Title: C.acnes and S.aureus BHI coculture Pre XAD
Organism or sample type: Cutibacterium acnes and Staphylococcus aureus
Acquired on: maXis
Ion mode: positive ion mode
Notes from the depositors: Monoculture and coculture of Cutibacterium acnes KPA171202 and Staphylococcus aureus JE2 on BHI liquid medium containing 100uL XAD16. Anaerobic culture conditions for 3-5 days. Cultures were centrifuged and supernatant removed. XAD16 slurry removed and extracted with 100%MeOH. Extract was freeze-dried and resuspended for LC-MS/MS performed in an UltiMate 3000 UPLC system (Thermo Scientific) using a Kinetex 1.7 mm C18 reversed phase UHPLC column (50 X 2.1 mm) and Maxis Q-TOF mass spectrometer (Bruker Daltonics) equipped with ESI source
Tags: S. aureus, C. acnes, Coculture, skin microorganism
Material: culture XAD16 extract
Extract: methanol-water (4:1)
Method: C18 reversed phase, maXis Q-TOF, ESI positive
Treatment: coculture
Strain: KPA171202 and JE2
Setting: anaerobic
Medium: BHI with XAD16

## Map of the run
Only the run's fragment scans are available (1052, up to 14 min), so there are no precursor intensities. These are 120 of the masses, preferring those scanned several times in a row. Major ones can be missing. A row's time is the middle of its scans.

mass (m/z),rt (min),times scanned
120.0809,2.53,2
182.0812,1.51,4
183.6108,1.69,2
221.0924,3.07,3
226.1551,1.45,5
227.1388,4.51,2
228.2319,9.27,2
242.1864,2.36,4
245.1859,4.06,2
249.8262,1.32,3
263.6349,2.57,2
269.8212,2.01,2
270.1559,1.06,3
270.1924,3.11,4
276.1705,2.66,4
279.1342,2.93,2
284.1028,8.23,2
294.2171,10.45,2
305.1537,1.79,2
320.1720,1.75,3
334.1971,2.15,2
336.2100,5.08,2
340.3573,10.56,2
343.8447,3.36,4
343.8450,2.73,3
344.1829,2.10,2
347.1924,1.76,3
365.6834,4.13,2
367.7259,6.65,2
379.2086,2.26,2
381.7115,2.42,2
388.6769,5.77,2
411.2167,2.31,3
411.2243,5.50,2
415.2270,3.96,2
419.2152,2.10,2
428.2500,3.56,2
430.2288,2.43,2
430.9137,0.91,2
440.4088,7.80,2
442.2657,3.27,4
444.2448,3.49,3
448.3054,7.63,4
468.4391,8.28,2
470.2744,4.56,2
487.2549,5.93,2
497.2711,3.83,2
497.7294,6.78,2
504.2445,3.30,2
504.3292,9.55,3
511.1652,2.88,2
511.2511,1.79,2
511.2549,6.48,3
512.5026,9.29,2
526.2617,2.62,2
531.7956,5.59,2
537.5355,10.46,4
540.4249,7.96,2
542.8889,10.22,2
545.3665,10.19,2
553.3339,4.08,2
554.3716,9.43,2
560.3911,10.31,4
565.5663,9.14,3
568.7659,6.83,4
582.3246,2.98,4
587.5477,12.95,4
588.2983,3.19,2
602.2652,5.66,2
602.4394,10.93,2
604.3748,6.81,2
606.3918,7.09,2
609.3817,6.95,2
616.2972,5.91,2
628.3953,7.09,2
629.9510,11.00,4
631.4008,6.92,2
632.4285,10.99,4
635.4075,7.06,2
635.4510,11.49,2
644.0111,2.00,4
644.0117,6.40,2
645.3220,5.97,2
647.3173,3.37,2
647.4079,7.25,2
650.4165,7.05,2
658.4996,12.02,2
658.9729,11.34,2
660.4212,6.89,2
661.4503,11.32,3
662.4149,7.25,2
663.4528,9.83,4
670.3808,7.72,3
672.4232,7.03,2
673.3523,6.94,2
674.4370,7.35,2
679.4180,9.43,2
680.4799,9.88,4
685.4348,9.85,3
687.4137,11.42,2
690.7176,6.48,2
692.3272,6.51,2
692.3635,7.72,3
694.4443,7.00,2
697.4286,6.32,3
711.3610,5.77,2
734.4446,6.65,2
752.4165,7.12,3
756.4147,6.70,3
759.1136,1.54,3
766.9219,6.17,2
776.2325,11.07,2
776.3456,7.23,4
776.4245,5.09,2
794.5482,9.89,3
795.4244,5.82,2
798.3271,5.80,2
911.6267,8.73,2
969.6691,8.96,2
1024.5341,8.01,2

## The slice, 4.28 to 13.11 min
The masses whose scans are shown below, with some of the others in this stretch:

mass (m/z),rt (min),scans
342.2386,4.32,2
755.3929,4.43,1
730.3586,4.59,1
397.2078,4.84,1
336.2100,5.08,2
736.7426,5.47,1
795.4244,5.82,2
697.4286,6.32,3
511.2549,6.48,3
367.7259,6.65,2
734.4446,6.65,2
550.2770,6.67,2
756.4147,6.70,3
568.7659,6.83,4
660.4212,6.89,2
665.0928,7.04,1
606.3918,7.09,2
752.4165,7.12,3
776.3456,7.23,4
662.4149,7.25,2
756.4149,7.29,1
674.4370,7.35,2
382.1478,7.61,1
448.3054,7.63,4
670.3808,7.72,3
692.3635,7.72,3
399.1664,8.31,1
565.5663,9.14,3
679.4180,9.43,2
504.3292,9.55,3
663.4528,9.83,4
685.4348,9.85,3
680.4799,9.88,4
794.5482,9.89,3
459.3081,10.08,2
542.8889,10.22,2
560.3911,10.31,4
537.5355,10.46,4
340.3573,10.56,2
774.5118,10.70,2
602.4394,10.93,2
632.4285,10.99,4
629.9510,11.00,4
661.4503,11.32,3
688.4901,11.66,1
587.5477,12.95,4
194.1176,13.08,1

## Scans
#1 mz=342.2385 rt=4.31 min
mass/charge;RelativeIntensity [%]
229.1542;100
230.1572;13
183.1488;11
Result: diprotin A, CCC(C)C(N)C(=O)N1CCCC1C(=O)NC(C(=O)O)C(C)CC or a close isomer (C17H31N3O4, [M+H]+). Estimated probability 0.95.
Ranked candidates for C17H31N3O4 [M+H]+: diprotin A, CCC(C)C(N)C(=O)N1CCCC1C(=O)NC(C(=O)O)C(C)CC: 40%; Ile-Pro-Leu, CCC(C)C(N)C(=O)N1CCCC1C(=O)NC(CC(C)C)C(=O)O: 6%; Leu-Pro-Ile, CCC(C)C(NC(=O)C1CCCN1C(=O)C(N)CC(C)C)C(=O)O: 5%; something else: 49%
Annotated peaks: 229.1542 C11H21N2O3+; 183.1488 C10H19N2O+

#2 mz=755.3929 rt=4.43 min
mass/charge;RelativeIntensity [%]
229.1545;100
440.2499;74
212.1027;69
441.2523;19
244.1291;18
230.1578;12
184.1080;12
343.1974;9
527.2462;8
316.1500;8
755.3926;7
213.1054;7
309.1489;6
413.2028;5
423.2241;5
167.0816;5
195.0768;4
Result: Ion C33H55N8O12+, likely [M+H]+ of C33H54N8O12; structure open. Estimated probability 0.99.
Annotated peaks: 755.3926 C33H55N8O12+ precursor; 527.2462 C22H35N6O9+; 316.1500 C13H22N3O6+; 309.1489 C20H21O3+; 244.1291 C10H18N3O4+; 229.1545 C11H21N2O3+; 212.1027 C9H14N3O3+; 195.0768 C9H11N2O3+; 184.1080 C8H14N3O2+; 167.0816 C8H11N2O2+

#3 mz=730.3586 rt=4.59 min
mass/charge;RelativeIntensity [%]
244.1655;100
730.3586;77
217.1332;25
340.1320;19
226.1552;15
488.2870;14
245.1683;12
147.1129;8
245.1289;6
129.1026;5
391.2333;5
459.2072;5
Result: Ion C35H52N7O8S+, likely [M+H]+ of C35H51N7O8S; structure open. Estimated probability 0.96.
Ranked candidates for C35H51N7O8S [M+H]+: CSCCC(NC(=O)C1CCC(=O)N1)C(=O)N1CCCC1C(=O)NC(Cc1ccccc1)C(=O)N1CCCC1C(=O)NC(CCCCN)C(=O)O (in silico): 23%; something else: 77%
Annotated peaks: 730.3586 C35H52N7O8S+ precursor; 459.2072 C23H31N4O4S+; 245.1289 C14H17N2O2+; 244.1655 C11H22N3O3+; 226.1552 C11H20N3O2+; 217.1332 C13H17N2O+; 147.1129 C6H15N2O2+; 129.1026 C6H13N2O+

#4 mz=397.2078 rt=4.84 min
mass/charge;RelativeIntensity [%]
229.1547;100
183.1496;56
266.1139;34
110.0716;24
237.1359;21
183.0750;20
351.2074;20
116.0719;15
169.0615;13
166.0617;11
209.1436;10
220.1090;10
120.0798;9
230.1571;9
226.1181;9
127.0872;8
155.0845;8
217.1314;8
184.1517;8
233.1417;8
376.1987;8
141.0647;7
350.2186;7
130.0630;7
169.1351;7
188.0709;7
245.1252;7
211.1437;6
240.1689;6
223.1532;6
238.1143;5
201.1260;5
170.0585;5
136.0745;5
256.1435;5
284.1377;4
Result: Ion C18H29N4O6+, likely [M+H]+ of C18H28N4O6; structure open. Estimated probability 0.92. Likely class: Polypeptides.
Ranked candidates for C18H28N4O6 [M+H]+: CCC(C)C(NC(=O)C1CCCN1C(=O)CNC(=O)C1CCC(=O)N1)C(=O)O (in silico): 12%; CC(C)CC(NC(=O)C1CCCN1C(=O)CNC(=O)C1CCC(=O)N1)C(=O)O (in silico): 6%; something else: 82%
Annotated peaks: 266.1139 C12H16N3O4+; 256.1435 C15H18N3O+; 245.1252 C9H17N4O4+; 237.1359 C13H19NO3+•; 229.1547 C11H21N2O3+; 226.1181 C10H16N3O3+; 223.1532 C10H23O5+; 220.1090 C11H14N3O2+; 211.1437 C11H19N2O2+; 188.0709 C11H10NO2+; 183.1496 C10H19N2O+; 169.0615 C7H9N2O3+; 166.0617 C7H8N3O2+; 127.0872 C6H11N2O+; 110.0716 C5H8N3+

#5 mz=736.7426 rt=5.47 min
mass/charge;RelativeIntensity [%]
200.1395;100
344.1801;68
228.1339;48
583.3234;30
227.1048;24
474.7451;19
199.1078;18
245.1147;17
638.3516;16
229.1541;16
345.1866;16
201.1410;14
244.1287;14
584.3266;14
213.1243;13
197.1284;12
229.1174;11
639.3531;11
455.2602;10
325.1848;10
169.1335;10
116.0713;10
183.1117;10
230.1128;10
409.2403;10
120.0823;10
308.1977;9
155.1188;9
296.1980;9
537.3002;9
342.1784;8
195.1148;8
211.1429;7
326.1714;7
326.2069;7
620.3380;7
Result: Fragments with one fitting formula: 169.1335 C9H17N2O+, 116.0713 C5H10NO2+.

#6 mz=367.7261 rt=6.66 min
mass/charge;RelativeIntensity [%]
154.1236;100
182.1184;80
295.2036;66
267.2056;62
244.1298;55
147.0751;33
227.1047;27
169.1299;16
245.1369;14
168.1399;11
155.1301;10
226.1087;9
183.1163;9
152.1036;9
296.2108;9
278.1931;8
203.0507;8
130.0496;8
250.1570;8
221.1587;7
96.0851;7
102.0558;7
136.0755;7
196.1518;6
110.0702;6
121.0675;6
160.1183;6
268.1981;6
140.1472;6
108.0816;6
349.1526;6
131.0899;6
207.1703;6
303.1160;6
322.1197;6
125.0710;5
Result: Fragments with one fitting formula: 130.0496 C5H8NO3+, 125.0710 C6H9N2O+.

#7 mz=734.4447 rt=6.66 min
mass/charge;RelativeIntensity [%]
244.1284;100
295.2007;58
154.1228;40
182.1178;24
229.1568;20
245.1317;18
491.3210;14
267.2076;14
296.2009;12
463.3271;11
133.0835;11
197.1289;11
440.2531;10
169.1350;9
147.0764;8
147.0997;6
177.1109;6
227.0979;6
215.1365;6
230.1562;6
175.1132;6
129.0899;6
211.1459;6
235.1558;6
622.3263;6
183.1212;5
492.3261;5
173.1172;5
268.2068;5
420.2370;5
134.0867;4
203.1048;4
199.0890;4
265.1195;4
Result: Ion C36H60N7O9+, likely [M+H]+ of C36H59N7O9; structure open. Estimated probability 0.75.
Annotated peaks: 296.2009 C20H26NO+; 268.2068 C19H26N+; 267.2076 C15H27N2O2+; 244.1284 C10H18N3O4+; 235.1558 C12H19N4O+; 229.1568 C14H19N3+•; 227.0979 C5H15N4O6+; 203.1048 C9H11N6+; 197.1289 C10H17N2O2+; 182.1178 C10H16NO2+; 173.1172 C9H17O3+; 154.1228 C9H16NO+; 147.0764 C5H11N2O3+

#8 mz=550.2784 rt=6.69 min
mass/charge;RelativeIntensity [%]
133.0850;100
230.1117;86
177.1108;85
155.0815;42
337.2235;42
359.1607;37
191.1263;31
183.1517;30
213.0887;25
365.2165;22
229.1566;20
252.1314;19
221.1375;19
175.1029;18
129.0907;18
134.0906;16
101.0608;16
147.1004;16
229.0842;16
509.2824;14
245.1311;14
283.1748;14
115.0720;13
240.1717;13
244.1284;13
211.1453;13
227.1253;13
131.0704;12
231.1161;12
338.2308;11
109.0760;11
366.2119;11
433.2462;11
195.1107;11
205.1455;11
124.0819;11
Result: Fragments with one fitting formula: 155.0815 C7H11N2O2+, 131.0704 C6H11O3+, 109.0760 C6H9N2+.

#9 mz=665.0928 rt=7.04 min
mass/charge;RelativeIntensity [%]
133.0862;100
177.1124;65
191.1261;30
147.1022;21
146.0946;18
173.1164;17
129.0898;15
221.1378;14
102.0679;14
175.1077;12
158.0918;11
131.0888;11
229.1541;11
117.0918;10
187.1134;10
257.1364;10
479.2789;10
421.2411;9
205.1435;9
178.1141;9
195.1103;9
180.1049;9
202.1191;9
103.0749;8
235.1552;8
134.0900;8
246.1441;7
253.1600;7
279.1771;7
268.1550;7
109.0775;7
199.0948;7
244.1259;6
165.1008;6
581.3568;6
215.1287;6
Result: Fragments with one fitting formula: 158.0918 C6H12N3O2+, 147.1022 C7H15O3+, 133.0862 C6H13O3+, 117.0918 C6H13O2+. Often a marker: 133.0862 (polyethylene glycol unit); isomers are possible.

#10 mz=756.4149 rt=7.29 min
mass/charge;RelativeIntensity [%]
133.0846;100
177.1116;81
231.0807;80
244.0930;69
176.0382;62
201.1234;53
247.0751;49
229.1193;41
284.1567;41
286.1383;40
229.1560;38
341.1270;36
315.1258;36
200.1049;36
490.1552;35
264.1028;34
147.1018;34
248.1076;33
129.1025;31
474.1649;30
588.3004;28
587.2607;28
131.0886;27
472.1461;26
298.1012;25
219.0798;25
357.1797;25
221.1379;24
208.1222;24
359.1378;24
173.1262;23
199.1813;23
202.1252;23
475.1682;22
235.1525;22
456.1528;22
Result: Formula C41H51F2N9O3 ([M+H]+), rings plus double bonds: 20. No structure assigned.
Annotated peaks: 490.1552 C23H18F2N9O2+; 474.1649 C32H23FO3+•; 298.1012 C13H14F2N3O3+; 235.1525 C7H19N6O3+; 229.1193 C11H13N6+; 201.1234 C9H17N2O3+; 199.1813 C11H23N2O+; 147.1018 C7H15O3+; 129.1025 C6H13N2O+

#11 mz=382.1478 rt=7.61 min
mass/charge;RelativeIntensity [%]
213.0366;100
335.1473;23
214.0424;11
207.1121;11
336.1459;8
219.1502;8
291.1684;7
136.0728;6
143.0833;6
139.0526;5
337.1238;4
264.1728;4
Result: Best ion formula, uncertain: C16H25NNaO8+. Estimated probability 0.64.
Annotated peaks: 213.0366 C7H10NaO6+; 136.0728 C6H11NNaO+

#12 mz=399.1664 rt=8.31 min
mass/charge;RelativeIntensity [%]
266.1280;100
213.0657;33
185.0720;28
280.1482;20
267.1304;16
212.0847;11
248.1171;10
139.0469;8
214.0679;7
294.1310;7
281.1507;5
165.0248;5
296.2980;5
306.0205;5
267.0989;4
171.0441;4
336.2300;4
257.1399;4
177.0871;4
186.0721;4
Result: Ion C20H23N4O5+, likely [M+H]+ of C20H22N4O5; structure open. Estimated probability 0.94. Likely class: Carboxylic acids and derivatives.
Ranked candidates for C20H22N4O5 [M+H]+: CC(C)C(NC(=O)c1cc2c(cn1)[nH]c1ccccc12)C(=O)NC(CO)C(=O)O (in silico): 22%; something else: 78%
Annotated peaks: 267.0989 C12H15N2O5+; 266.1280 C16H16N3O+; 257.1399 C14H17N4O+; 213.0657 C12H9N2O2+; 185.0720 C11H9N2O+; 177.0871 C6H13N2O4+; 171.0441 C11H7O2+

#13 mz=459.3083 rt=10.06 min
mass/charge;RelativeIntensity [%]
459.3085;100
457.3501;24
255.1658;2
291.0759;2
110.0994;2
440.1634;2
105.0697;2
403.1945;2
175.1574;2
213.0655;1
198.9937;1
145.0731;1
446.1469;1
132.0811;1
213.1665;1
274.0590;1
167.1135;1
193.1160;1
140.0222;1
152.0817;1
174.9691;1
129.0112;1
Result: Fragments with one fitting formula: 152.0817 C7H10N3O+, 132.0811 C9H10N+, 105.0697 C8H9+.

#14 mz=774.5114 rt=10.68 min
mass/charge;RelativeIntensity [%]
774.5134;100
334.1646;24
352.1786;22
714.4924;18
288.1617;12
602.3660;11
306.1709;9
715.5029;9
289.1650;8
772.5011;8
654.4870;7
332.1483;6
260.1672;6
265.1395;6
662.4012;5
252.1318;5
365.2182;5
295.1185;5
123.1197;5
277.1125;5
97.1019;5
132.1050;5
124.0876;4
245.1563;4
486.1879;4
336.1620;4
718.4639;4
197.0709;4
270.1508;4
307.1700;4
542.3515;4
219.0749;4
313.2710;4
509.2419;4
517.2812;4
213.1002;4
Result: Neutral losses: C2H4O2 to 714.4924. Fragments with one fitting formula: 97.1019 C7H13+.

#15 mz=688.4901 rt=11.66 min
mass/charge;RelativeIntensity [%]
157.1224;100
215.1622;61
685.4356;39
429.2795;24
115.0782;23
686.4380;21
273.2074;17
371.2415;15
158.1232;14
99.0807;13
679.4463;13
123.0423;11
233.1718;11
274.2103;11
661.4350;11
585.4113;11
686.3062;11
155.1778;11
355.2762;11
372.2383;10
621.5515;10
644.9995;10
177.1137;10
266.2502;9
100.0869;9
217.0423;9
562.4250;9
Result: Fragments with one fitting formula: 157.1224 C9H17O2+, 100.0869 C4H10N3+, 99.0807 C6H11O+.

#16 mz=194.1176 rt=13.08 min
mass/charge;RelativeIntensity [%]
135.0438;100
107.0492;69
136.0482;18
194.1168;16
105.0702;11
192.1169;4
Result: Ion formula C11H16NO2+; adduct and structure open. Estimated probability 1.00.
Ranked candidates: (4-carboxyphenyl)methyl-trimethylazanium, C[N+](C)(C)Cc1ccc(C(=O)O)cc1 as [M]+: 14%; 2-phenyl-2-(trimethylazaniumyl)acetate, C[N+](C)(C)C(C(=O)[O-])c1ccccc1 as [M+H]+: 3%; C[N+](C)(C)CC(=O)c1ccc(O)cc1 as [M]+ (in silico): 3%; something else: 80%
Annotated peaks: 194.1168 C11H16NO2+ precursor; 135.0438 C8H7O2+; 107.0492 C7H7O+; 105.0702 C8H9+

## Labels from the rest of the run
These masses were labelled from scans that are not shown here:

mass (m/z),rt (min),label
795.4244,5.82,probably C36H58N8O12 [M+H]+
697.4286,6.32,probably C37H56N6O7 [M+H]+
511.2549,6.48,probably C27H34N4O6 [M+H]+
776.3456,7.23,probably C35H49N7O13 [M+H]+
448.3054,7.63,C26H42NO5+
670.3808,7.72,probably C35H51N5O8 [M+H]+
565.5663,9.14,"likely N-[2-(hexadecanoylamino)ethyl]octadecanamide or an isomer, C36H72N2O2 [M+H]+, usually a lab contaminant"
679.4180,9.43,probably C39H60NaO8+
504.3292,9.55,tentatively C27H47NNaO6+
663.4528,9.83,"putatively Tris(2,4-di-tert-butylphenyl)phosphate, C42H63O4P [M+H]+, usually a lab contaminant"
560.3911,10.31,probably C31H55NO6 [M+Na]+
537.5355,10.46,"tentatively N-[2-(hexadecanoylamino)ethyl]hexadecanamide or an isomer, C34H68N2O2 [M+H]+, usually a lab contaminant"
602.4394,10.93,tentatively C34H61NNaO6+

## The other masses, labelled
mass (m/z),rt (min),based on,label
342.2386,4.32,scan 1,"diprotin A or an isomer, C17H31N3O4 [M+H]+"
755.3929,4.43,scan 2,probably C33H54N8O12 [M+H]+
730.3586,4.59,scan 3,probably C35H51N7O8S [M+H]+
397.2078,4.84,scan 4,probably C18H28N4O6 [M+H]+
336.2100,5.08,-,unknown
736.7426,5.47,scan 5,unknown
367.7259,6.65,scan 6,unknown
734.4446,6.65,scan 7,probably C36H59N7O9 [M+H]+
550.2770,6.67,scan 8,unknown
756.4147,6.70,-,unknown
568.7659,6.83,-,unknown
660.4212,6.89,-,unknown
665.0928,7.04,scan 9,unknown
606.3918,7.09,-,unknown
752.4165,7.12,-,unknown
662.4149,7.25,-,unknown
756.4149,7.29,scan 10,probably C41H51F2N9O3 [M+H]+
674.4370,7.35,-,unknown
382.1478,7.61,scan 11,tentatively C16H25NNaO8+
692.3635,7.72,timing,probably [M+Na]+ of the molecule that gives 670.3808 (C35H51N5O8)
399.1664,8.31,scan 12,probably C20H22N4O5 [M+H]+
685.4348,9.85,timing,"probably [M+Na]+ of the molecule that gives 663.4528 (putatively Tris(2,4-di-tert-butylphenyl)phosphate), usually a lab contaminant"
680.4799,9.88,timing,"probably [M+NH4]+ of the molecule that gives 663.4528 (putatively Tris(2,4-di-tert-butylphenyl)phosphate), usually a lab contaminant"
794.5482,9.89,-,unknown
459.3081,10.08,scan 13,unknown
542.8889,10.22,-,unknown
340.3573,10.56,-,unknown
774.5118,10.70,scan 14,unknown
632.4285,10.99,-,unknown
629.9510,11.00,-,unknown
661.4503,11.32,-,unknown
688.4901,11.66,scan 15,unknown
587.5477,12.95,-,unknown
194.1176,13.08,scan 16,C11H16NO2+

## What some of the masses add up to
- At 7.72 min, 2 masses probably come from one molecule, C35H51N5O8: 670.3808 [M+H]+ and 692.3635 [M+Na]+.
- At 9.83 min, 3 masses probably come from one molecule, putatively Tris(2,4-di-tert-butylphenyl)phosphate (C42H63O4P), usually a lab contaminant: 663.4528 [M+H]+, 685.4348 [M+Na]+ and 680.4799 [M+NH4]+.